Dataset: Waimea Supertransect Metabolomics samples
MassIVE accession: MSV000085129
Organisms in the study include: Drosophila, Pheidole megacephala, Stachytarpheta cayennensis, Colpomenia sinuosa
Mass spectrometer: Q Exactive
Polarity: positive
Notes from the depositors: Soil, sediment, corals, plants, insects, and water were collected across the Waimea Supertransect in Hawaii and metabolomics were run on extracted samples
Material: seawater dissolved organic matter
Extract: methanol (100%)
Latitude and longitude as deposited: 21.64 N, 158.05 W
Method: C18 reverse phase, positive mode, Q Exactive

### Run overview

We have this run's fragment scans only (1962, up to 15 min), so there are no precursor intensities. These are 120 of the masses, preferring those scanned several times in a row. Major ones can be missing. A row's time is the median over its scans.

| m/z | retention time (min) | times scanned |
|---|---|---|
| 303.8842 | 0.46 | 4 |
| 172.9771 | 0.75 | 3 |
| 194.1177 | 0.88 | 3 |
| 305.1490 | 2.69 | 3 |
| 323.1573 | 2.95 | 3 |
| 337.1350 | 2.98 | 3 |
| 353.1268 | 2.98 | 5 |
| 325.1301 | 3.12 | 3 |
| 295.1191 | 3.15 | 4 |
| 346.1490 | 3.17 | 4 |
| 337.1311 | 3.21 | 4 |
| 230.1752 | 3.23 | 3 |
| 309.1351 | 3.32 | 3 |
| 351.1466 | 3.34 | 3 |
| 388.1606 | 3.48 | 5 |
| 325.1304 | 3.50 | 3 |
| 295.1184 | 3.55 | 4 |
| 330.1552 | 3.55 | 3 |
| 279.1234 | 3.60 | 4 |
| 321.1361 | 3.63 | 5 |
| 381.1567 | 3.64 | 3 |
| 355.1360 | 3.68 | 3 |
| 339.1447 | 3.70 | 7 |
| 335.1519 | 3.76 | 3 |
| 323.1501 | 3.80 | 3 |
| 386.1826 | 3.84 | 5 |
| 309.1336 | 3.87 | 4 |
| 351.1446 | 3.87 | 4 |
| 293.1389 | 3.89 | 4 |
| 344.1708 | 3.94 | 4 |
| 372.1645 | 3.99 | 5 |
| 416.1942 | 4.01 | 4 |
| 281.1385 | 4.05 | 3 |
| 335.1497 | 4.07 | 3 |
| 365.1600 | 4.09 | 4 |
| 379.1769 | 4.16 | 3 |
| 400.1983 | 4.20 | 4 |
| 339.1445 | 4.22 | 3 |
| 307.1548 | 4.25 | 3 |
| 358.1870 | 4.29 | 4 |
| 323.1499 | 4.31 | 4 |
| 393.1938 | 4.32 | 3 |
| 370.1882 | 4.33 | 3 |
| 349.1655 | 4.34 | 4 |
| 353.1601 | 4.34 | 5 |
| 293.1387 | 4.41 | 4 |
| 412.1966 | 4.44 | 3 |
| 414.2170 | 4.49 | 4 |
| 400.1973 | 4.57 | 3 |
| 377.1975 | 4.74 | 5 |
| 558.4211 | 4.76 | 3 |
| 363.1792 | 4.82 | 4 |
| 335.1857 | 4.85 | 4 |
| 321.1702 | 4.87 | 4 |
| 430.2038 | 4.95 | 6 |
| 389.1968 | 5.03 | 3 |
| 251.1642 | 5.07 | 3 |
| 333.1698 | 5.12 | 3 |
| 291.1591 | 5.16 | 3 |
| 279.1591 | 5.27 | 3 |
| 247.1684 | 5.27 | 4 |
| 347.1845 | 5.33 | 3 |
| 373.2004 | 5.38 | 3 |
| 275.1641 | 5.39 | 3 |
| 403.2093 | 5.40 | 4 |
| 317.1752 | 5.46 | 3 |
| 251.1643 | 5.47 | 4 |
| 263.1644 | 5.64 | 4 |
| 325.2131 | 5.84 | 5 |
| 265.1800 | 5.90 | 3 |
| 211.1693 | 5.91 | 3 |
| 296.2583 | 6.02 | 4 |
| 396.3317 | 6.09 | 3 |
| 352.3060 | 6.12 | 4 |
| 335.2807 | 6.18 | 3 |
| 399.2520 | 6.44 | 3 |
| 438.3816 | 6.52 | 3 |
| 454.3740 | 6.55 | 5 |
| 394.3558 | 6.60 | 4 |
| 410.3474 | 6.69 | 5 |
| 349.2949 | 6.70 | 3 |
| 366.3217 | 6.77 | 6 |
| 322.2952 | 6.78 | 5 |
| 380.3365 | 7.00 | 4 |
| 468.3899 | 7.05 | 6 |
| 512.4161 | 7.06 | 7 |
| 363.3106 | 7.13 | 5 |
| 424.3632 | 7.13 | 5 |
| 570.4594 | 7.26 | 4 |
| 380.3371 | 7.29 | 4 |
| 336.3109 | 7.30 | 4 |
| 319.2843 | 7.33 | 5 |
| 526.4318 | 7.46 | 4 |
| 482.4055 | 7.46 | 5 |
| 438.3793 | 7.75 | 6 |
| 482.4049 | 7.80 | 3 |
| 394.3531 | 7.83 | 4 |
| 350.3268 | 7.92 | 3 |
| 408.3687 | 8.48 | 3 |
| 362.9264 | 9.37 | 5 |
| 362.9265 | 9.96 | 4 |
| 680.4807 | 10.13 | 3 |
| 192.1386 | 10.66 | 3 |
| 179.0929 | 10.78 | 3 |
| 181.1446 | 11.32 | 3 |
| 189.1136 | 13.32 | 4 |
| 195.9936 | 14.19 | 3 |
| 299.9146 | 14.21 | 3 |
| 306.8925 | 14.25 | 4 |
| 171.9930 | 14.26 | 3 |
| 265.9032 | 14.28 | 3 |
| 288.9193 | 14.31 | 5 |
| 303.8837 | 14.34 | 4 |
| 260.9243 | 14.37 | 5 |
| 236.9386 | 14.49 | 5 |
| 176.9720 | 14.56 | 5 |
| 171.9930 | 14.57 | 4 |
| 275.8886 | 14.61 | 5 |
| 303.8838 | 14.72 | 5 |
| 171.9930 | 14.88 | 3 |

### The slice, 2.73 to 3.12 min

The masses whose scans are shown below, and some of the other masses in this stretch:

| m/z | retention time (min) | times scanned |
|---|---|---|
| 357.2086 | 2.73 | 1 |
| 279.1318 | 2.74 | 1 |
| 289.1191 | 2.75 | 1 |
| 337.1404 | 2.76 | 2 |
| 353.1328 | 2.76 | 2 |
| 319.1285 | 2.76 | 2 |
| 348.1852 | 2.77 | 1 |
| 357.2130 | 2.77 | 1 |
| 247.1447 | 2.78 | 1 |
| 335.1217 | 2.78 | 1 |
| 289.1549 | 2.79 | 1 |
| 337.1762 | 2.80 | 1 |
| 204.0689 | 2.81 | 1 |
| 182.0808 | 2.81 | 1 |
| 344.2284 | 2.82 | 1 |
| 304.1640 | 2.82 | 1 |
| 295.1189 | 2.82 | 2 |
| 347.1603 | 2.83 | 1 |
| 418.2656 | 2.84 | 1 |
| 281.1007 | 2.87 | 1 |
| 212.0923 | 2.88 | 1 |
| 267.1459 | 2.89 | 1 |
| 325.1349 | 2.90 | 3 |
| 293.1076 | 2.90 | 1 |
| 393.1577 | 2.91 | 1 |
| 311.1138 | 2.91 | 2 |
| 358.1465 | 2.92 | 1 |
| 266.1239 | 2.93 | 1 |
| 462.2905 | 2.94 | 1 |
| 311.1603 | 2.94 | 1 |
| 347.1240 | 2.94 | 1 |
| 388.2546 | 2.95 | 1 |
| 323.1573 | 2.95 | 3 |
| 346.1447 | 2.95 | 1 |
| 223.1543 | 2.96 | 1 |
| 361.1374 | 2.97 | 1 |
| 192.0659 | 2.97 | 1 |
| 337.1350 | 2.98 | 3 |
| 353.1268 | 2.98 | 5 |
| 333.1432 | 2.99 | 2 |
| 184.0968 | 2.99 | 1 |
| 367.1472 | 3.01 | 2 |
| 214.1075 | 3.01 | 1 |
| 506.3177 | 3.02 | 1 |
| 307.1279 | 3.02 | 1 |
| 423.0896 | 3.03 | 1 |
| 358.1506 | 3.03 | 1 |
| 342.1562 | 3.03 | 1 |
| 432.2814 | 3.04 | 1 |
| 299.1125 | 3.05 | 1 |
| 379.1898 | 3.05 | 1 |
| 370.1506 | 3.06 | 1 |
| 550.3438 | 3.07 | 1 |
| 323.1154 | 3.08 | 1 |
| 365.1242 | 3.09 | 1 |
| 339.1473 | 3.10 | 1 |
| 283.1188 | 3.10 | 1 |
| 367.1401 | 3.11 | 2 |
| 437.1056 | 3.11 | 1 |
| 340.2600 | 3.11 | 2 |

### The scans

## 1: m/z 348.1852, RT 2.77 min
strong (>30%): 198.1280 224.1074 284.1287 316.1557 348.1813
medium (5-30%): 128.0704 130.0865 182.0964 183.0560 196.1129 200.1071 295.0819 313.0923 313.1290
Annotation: Formula: undetermined. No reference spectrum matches.

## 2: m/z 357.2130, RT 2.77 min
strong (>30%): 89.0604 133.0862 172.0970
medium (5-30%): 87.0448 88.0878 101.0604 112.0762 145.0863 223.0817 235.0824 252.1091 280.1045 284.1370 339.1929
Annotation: Likely formula C15H32O9 ([M+H]+, ion C15H33O9+).
Fragment ions: 145.0863 = C7H13O3+; 133.0862 = C6H13O3+; 101.0604 = C5H9O2+; 89.0604 = C4H9O2+; 87.0448 = C4H7O2+
Possible structures for C15H32O9 [M+H]+ (probability): 1,3-bis[2-[2-(2-hydroxyethoxy)ethoxy]ethoxy]propan-2-ol, OCCOCCOCCOCC(O)COCCOCCOCCO (0.18); OCCOCCOCC(COCCOCCO)OCCOCCO (0.03); something else (0.79)

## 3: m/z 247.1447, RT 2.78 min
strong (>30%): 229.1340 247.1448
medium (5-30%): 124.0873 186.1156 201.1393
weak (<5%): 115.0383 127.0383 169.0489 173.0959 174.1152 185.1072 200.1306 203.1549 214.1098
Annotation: The ion is C14H19N2O2+.
Fragment ions: 247.1448 = precursor; 229.1340 = C14H17N2O+ (H2O lost); 201.1393 = C13H17N2+ (CH2O2 lost)

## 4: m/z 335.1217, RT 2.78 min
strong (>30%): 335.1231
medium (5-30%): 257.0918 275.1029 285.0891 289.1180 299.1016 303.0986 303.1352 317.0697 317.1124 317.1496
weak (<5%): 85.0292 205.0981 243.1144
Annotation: Neutral losses: H2O to 317.1124, 2 H2O to 299.1016, CH2O2 to 289.1180. Fragments with one fitting formula: 85.0292 C4H5O2+. Formula: undetermined. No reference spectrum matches.

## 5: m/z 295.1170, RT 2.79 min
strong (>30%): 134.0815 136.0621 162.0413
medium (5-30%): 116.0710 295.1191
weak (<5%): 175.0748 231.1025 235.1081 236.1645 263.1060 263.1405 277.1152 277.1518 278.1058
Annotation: Best ion formula, uncertain: C15H19O6+. A better scan would help confirm this. Much of the strong signal is not assigned to this ion.

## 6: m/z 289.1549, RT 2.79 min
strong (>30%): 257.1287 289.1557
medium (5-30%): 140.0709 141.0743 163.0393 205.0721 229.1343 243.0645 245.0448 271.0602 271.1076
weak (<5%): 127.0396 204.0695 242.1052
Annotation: Likely formula C16H20N2O3 ([M+H]+, ion C16H21N2O3+).
Fragment ions: 289.1557 = precursor; 257.1287 = C15H17N2O2+ (CH4O lost); 229.1343 = C14H17N2O+ (C2H4O2 lost); 163.0393 = C9H7O3+; 140.0709 = C7H10NO2+; 127.0396 = C6H7O3+
Possible structures for C16H20N2O3 [M+H]+ (probability): COC(=O)c1ccc(C)cc1C1=NC(C)(C(C)C)C(=O)N1 (0.28); Rollipyrrole, C=CC1=C(C)C(=O)NC1(C=C1NC(=O)C(CC)=C1C)OC (0.05); Imazamethabenz methyl (meta), COC(=O)c1cc(C)ccc1C1=NC(C)(C(C)C)C(=O)N1 (0.04); CCC1=C(C)C(=O)NC1=Cc1[nH]c(C)c(C(=O)OC)c1C (0.04); something else (0.59)

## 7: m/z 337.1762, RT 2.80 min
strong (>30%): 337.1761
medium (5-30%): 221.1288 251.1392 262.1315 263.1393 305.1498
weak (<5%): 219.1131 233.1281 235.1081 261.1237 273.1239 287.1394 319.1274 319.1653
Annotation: The ion is C17H25N2O5+.
Fragment ions: 337.1761 = precursor; 319.1653 = C17H23N2O4+ (H2O lost); 305.1498 = C16H21N2O4+ (CH4O lost); 287.1394 = C16H19N2O3+; 273.1239 = C15H17N2O3+; 263.1393 = C14H19N2O3+ (C3H6O2 lost); 262.1315 = C14H18N2O3+•; 261.1237 = C14H17N2O3+ (C3H8O2 lost); 251.1392 = C13H19N2O3+ (C4H6O2 lost); 235.1081 = C12H15N2O3+; 221.1288 = C12H17N2O2+; 219.1131 = C12H15N2O2+

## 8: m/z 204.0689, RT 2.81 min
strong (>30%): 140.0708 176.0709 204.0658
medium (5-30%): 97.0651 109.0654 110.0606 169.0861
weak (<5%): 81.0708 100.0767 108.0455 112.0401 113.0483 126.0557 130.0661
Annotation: Fragments with one fitting formula: 110.0606 C6H8NO+, 109.0654 C7H9O+, 97.0651 C6H9O+. Formula: undetermined. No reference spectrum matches.

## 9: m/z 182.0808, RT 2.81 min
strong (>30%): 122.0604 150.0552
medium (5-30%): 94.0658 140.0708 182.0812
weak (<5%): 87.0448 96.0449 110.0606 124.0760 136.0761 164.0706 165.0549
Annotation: The ion is C9H12NO3+.
Fragment ions: 182.0812 = precursor; 150.0552 = C8H8NO2+ (CH4O lost); 140.0708 = C7H10NO2+ (C2H2O lost); 122.0604 = C7H8NO+ (C2H4O2 lost); 94.0658 = C6H8N+ (C3H4O3 lost)

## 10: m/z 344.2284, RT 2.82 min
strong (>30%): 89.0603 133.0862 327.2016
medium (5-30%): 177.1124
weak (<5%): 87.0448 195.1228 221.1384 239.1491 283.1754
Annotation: heptaethylene glycol, OCCOCCOCCOCCOCCOCCOCCO; C14H30O8, [M+NH4]+. No standard was run. Likely class: Organooxygen compounds.
Fragment ions: 327.2016 = C14H31O8+ (NH3 lost); 177.1124 = C8H17O4+ from *CCOCCOCCOCCO; 133.0862 = C6H13O3+ from *CCOCCOCCO; 89.0603 = C4H9O2+ from *CCOCCO
Possible structures for C14H30O8 [M+NH4]+ (probability): heptaethylene glycol, OCCOCCOCCOCCOCCOCCOCCO (0.96); something else (0.04)

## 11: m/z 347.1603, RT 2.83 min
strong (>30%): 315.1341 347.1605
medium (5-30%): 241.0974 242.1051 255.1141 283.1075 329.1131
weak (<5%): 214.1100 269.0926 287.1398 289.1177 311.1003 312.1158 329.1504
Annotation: Tentatively COc1cc(-c2nc3c(n2O)C(=O)CC(C)(C)C3)cc(OC)c1OC or a related isomer (C18H22N2O5, [M+H]+).
Fragment ions: 347.1605 = precursor; 315.1341 = C17H19N2O4+ (CH4O lost); 287.1398 = C16H19N2O3+ (C2H4O2 lost); 283.1075 = C16H15N2O3+; 255.1141 = C15H15N2O2+ (C3H8O3 lost); 241.0974 = C14H13N2O2+

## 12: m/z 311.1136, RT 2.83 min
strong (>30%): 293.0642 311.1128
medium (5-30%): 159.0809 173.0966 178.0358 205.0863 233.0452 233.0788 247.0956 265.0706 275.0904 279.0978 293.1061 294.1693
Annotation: Best ion formula, uncertain: C15H19O7+. A better scan would help confirm this.

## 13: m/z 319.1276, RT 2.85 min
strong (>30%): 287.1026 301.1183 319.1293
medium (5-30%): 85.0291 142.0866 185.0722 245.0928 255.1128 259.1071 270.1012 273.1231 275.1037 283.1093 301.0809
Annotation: Best ion formula, uncertain: C16H19N2O5+. A better scan would help confirm this.
Fragment ions: 319.1293 = precursor; 301.1183 = C16H17N2O4+ (H2O lost); 287.1026 = C15H15N2O4+ (CH4O lost); 283.1093 = C16H15N2O3+ (2 H2O lost); 275.1037 = C14H15N2O4+ (C2H4O lost); 273.1231 = C15H17N2O3+ (CH2O2 lost); 255.1128 = C15H15N2O2+ (CH2O2 + H2O lost); 245.0928 = C13H13N2O3+ (C3H6O2 lost); 185.0722 = C11H9N2O+; 142.0866 = C7H12NO2+; 85.0291 = C4H5O2+

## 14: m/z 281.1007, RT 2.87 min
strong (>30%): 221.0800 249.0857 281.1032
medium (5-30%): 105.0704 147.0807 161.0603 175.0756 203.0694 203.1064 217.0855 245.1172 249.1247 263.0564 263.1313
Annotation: Best ion formula, uncertain: C14H17O6+. A better scan would help confirm this.
Fragment ions: 281.1032 = precursor; 175.0756 = C11H11O2+; 161.0603 = C10H9O2+; 147.0807 = C10H11O+; 105.0704 = C8H9+

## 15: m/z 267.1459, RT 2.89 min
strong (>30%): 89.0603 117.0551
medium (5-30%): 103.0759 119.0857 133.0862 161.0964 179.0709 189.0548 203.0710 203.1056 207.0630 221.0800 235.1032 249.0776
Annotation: Fragments with one fitting formula: 119.0857 C9H11+, 117.0551 C5H9O3+, 103.0759 C5H11O2+, 89.0603 C4H9O2+. Formula: undetermined. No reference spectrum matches.

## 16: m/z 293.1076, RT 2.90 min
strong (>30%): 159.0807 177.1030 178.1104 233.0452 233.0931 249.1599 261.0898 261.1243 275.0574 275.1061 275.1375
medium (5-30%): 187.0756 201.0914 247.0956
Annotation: Formula: undetermined. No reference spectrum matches.

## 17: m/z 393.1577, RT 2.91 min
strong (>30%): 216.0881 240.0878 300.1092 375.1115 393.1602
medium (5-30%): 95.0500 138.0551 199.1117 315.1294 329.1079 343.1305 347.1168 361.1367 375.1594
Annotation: Fragments with one fitting formula: 95.0500 C6H7O+. Formula: undetermined. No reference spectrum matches.

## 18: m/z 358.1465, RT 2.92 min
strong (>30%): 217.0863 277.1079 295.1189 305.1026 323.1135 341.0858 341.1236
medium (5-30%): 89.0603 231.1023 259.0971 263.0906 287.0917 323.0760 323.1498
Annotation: Fragments with one fitting formula: 89.0603 C4H9O2+. Formula: undetermined. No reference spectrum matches.

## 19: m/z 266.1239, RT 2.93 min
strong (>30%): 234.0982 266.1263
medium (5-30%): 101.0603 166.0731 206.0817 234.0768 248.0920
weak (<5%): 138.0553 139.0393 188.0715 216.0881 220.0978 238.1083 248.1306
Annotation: Likely formula C11H15N5O3 ([M+H]+, ion C11H16N5O3+).

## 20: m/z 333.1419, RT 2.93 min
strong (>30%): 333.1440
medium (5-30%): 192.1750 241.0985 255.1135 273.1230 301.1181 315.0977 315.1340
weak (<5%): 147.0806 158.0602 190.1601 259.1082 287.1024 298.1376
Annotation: Best ion formula, uncertain: C15H22N2NaO5+.
Fragment ions: 333.1440 = precursor; 315.1340 = C15H20N2NaO4+ (H2O lost); 301.1181 = C14H18N2NaO4+ (CH4O lost); 287.1024 = C13H16N2NaO4+ (C2H6O lost); 273.1230 = C13H18N2NaO3+ (C2H4O2 lost); 259.1082 = C14H15N2O3+; 255.1135 = C15H15N2O2+; 241.0985 = C14H13N2O2+; 192.1750 = C13H22N+; 190.1601 = C13H20N+; 158.0602 = C10H8NO+; 147.0806 = C10H11O+

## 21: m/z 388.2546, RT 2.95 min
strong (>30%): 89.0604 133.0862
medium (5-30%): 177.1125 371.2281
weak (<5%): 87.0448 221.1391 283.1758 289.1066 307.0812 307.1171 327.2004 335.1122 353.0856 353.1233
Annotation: [M+NH4]+ of C16H34O9, probably Octaethylene glycol, OCCOCCOCCOCCOCCOCCOCCOCCO. Likely class: Organooxygen compounds.
Fragment ions: 371.2281 = C16H35O9+ (NH3 lost); 177.1125 = C8H17O4+ from *CCOCCOCCOCCO; 133.0862 = C6H13O3+ from *CCOCCOCCO; 89.0604 = C4H9O2+ from *CCOCCO; 87.0448 = C4H7O2+
Possible structures for C16H34O9 [M+NH4]+ (probability): Octaethylene glycol, OCCOCCOCCOCCOCCOCCOCCOCCO (0.90); something else (0.10)

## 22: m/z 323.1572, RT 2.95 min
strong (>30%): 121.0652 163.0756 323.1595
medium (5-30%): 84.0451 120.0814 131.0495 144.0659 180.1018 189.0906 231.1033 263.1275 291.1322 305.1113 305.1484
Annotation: Neutral losses: H2O to 305.1484, CH4O to 291.1322. Fragments with one fitting formula: 144.0659 C6H10NO3+, 121.0652 C8H9O+, 120.0814 C8H10N+, 84.0451 C4H6NO+. Formula candidates: C14H24N2NaO5+, score 0.09. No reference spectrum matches.

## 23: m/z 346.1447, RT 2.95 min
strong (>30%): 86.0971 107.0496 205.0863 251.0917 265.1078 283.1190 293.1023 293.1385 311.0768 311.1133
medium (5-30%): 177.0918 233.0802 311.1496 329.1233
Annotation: Fragments with one fitting formula: 107.0496 C7H7O+, 86.0971 C5H12N+. Formula: undetermined. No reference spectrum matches.

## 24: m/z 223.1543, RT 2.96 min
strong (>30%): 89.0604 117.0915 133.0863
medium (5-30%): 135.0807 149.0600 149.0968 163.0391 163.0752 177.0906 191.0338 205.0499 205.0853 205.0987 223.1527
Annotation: Tentatively 3,6,9,12-Tetraoxatetradecan-1-ol, CCOCCOCCOCCOCCO (C10H22O5, [M+H]+). Likely class: Organooxygen compounds. A better scan would help confirm this.
Fragment ions: 223.1527 = precursor; 135.0807 = C9H11O+; 133.0863 = C6H13O3+ (C4H10O2 lost); 117.0915 = C6H13O2+; 89.0604 = C4H9O2+
Possible structures for C10H22O5 [M+H]+ (probability): 3,6,9,12-Tetraoxatetradecan-1-ol, CCOCCOCCOCCOCCO (0.51); something else (0.49)

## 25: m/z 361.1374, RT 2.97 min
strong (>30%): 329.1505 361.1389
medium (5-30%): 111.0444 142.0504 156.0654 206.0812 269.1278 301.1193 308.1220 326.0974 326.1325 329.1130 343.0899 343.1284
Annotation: Neutral losses: H2O to 343.1284, CH4O to 329.1130. Fragments with one fitting formula: 142.0504 C6H8NO3+. Formula: undetermined. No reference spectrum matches.

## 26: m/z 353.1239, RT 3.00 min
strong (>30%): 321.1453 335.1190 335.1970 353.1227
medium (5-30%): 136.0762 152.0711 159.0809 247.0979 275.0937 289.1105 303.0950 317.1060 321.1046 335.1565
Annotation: Best ion formula, uncertain: C17H21O8+. A better scan would help confirm this.
Fragment ions: 353.1227 = precursor; 275.0937 = C15H15O5+ (C2H6O3 lost); 247.0979 = C14H15O4+; 159.0809 = C11H11O+

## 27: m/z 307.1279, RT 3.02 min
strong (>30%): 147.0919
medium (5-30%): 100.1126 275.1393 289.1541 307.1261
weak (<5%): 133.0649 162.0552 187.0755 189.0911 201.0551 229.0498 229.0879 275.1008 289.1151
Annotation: Best ion formula, uncertain: C15H19N2O5+.
Fragment ions: 147.0919 = C9H11N2+; 100.1126 = C6H14N+

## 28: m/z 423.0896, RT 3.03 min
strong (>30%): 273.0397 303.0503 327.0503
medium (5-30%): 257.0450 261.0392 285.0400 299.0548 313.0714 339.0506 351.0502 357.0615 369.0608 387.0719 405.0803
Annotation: Formula candidates: C13H20N4O10P+, score 0.08. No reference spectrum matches.

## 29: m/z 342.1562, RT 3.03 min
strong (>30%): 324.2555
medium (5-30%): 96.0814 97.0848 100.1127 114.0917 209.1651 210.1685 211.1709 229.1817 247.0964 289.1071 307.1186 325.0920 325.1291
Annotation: Likely formula C16H20O7 ([M+NH4]+, ion C16H24NO7+).

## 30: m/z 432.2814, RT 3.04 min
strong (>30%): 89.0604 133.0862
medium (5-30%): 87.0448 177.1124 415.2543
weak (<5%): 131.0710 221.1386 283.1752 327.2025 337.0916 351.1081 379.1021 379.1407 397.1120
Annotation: [M+NH4]+ of C18H38O10, probably Nonaethylene glycol, OCCOCCOCCOCCOCCOCCOCCOCCOCCO. Likely class: Organooxygen compounds.
Fragment ions: 415.2543 = C18H39O10+ (NH3 lost); 177.1124 = C8H17O4+ from *CCOCCOCCOCCO; 133.0862 = C6H13O3+ from *CCOCCOCCO; 89.0604 = C4H9O2+ from *CCOCCO; 87.0448 = C4H7O2+
Possible structures for C18H38O10 [M+NH4]+ (probability): Nonaethylene glycol, OCCOCCOCCOCCOCCOCCOCCOCCOCCO (0.87); something else (0.13)

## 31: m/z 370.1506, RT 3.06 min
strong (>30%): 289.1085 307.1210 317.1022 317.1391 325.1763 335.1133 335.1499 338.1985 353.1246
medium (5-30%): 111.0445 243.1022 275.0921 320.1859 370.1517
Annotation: Best ion formula, uncertain: C17H24NO8+. A better scan would help confirm this.
Fragment ions: 370.1517 = precursor; 353.1246 = C17H21O8+ (NH3 lost); 335.1133 = C17H19O7+ (H2O + NH3 lost); 317.1022 = C17H17O6+ (2 H2O + NH3 lost); 289.1085 = C16H17O5+; 275.0921 = C15H15O5+; 243.1022 = C15H15O3+; 111.0445 = C6H7O2+

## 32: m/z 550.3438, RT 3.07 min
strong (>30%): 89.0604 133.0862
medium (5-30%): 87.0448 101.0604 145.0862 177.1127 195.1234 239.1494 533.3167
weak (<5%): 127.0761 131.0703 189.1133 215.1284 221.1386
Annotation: Tentatively OCCOCCOCCOCC(COCCOCCO)(COCCOCCO)COCCOCCO or a related isomer (C23H48O13, [M+NH4]+).
Fragment ions: 533.3167 = C23H49O13+ (NH3 lost); 239.1494 = C10H23O6+; 195.1234 = C8H19O5+; 177.1127 = C8H17O4+; 145.0862 = C7H13O3+; 133.0862 = C6H13O3+; 101.0604 = C5H9O2+; 89.0604 = C4H9O2+; 87.0448 = C4H7O2+

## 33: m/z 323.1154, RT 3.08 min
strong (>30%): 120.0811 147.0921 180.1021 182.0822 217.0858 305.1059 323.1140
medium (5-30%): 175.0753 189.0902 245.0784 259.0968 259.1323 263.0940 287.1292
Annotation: Neutral losses: H2O to 305.1059. Formula candidates: C16H20ClN2O3+, score 0.55. If right, neutral C16H19ClN2O3, [M+H]+. If C16H20ClN2O3+: assigned ions: 305.1059 C16H18ClN2O2+, 217.0858 C13H13O3+, 182.0822 C9H12NO3+, 180.1021 C10H14NO2+, 175.0753 C11H11O2+, 147.0921 C9H11N2+, 120.0811 C8H10N+. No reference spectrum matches.

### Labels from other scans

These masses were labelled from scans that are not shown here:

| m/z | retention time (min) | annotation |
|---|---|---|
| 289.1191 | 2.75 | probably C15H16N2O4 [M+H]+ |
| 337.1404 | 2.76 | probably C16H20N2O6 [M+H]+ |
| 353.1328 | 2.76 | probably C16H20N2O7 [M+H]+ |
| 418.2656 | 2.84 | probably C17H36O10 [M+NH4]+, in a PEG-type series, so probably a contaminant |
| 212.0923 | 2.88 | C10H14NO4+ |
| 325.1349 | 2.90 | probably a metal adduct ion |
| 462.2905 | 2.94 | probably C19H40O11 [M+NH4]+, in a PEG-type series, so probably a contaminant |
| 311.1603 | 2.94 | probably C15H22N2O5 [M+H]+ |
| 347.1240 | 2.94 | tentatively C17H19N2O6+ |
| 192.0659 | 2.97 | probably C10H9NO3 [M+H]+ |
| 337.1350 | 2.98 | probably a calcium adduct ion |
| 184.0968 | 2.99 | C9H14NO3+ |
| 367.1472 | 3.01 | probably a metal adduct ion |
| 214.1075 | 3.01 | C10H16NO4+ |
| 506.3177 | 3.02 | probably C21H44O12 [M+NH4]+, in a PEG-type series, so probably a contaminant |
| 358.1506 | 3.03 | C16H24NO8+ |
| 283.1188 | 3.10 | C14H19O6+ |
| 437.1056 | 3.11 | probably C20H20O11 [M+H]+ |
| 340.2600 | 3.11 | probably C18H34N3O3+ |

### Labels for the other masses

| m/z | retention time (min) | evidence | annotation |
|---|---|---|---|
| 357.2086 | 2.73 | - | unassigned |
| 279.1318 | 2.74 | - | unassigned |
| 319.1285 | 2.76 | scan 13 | tentatively C16H19N2O5+ |
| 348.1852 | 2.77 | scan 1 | unassigned |
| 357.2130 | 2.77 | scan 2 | probably C15H32O9 [M+H]+ |
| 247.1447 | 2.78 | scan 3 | C14H19N2O2+ |
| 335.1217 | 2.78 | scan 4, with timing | probably [M+H-H2O]+ of the molecule that gives 353.1328 (C16H20N2O7) |
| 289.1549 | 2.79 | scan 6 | probably C16H20N2O3 [M+H]+ |
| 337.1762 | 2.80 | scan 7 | C17H25N2O5+ |
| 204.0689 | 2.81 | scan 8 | unassigned |
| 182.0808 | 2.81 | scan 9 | C9H12NO3+ |
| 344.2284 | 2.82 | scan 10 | heptaethylene glycol, C14H30O8 [M+NH4]+, usually a lab contaminant |
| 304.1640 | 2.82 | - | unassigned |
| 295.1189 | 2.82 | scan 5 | tentatively C15H19O6+ (the spectrum may be mixed) |
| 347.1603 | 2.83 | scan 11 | tentatively COc1cc(-c2nc3c(n2O)C(=O)CC(C)(C)C3)cc(OC)c1OC or an isomer, C18H22N2O5 [M+H]+ |
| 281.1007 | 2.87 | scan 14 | tentatively C14H17O6+ |
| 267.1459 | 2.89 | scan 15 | unassigned |
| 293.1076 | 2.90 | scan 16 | unassigned |
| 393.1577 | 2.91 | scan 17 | unassigned |
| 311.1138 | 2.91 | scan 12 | tentatively C15H19O7+ |
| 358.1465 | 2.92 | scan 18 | unassigned |
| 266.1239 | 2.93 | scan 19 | probably C11H15N5O3 [M+H]+ |
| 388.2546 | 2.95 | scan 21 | likely Octaethylene glycol, C16H34O9 [M+NH4]+, usually a lab contaminant |
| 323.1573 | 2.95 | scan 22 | unassigned |
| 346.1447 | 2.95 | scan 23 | unassigned |
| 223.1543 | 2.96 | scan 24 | tentatively 3,6,9,12-Tetraoxatetradecan-1-ol, C10H22O5 [M+H]+, usually a lab contaminant |
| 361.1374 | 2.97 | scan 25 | unassigned |
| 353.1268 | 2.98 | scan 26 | tentatively C17H21O8+ |
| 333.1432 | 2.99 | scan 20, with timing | probably [M+Na]+ of the molecule that gives 311.1603 (C15H22N2O5) |
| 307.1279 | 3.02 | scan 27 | tentatively C15H19N2O5+ |
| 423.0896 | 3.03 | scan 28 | unassigned |
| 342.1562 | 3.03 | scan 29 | probably C16H20O7 [M+NH4]+ |
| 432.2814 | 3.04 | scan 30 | likely Nonaethylene glycol, C18H38O10 [M+NH4]+, usually a lab contaminant |
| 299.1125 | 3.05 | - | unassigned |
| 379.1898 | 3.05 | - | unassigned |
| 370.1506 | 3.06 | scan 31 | tentatively C17H24NO8+ |
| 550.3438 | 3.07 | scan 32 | tentatively OCCOCCOCCOCC(COCCOCCO)(COCCOCCO)COCCOCCO or an isomer, C23H48O13 [M+NH4]+, usually a lab contaminant |
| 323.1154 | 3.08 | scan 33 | unassigned |
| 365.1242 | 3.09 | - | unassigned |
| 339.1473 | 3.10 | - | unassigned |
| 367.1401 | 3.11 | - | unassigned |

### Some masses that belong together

- At 2.76 min, 2 masses probably come from one molecule, C16H20N2O7: 353.1328 [M+H]+ and 335.1217 [M+H-H2O]+.
- At 2.94 min, 2 masses probably come from one molecule, C15H22N2O5: 311.1603 [M+H]+ and 333.1432 [M+Na]+.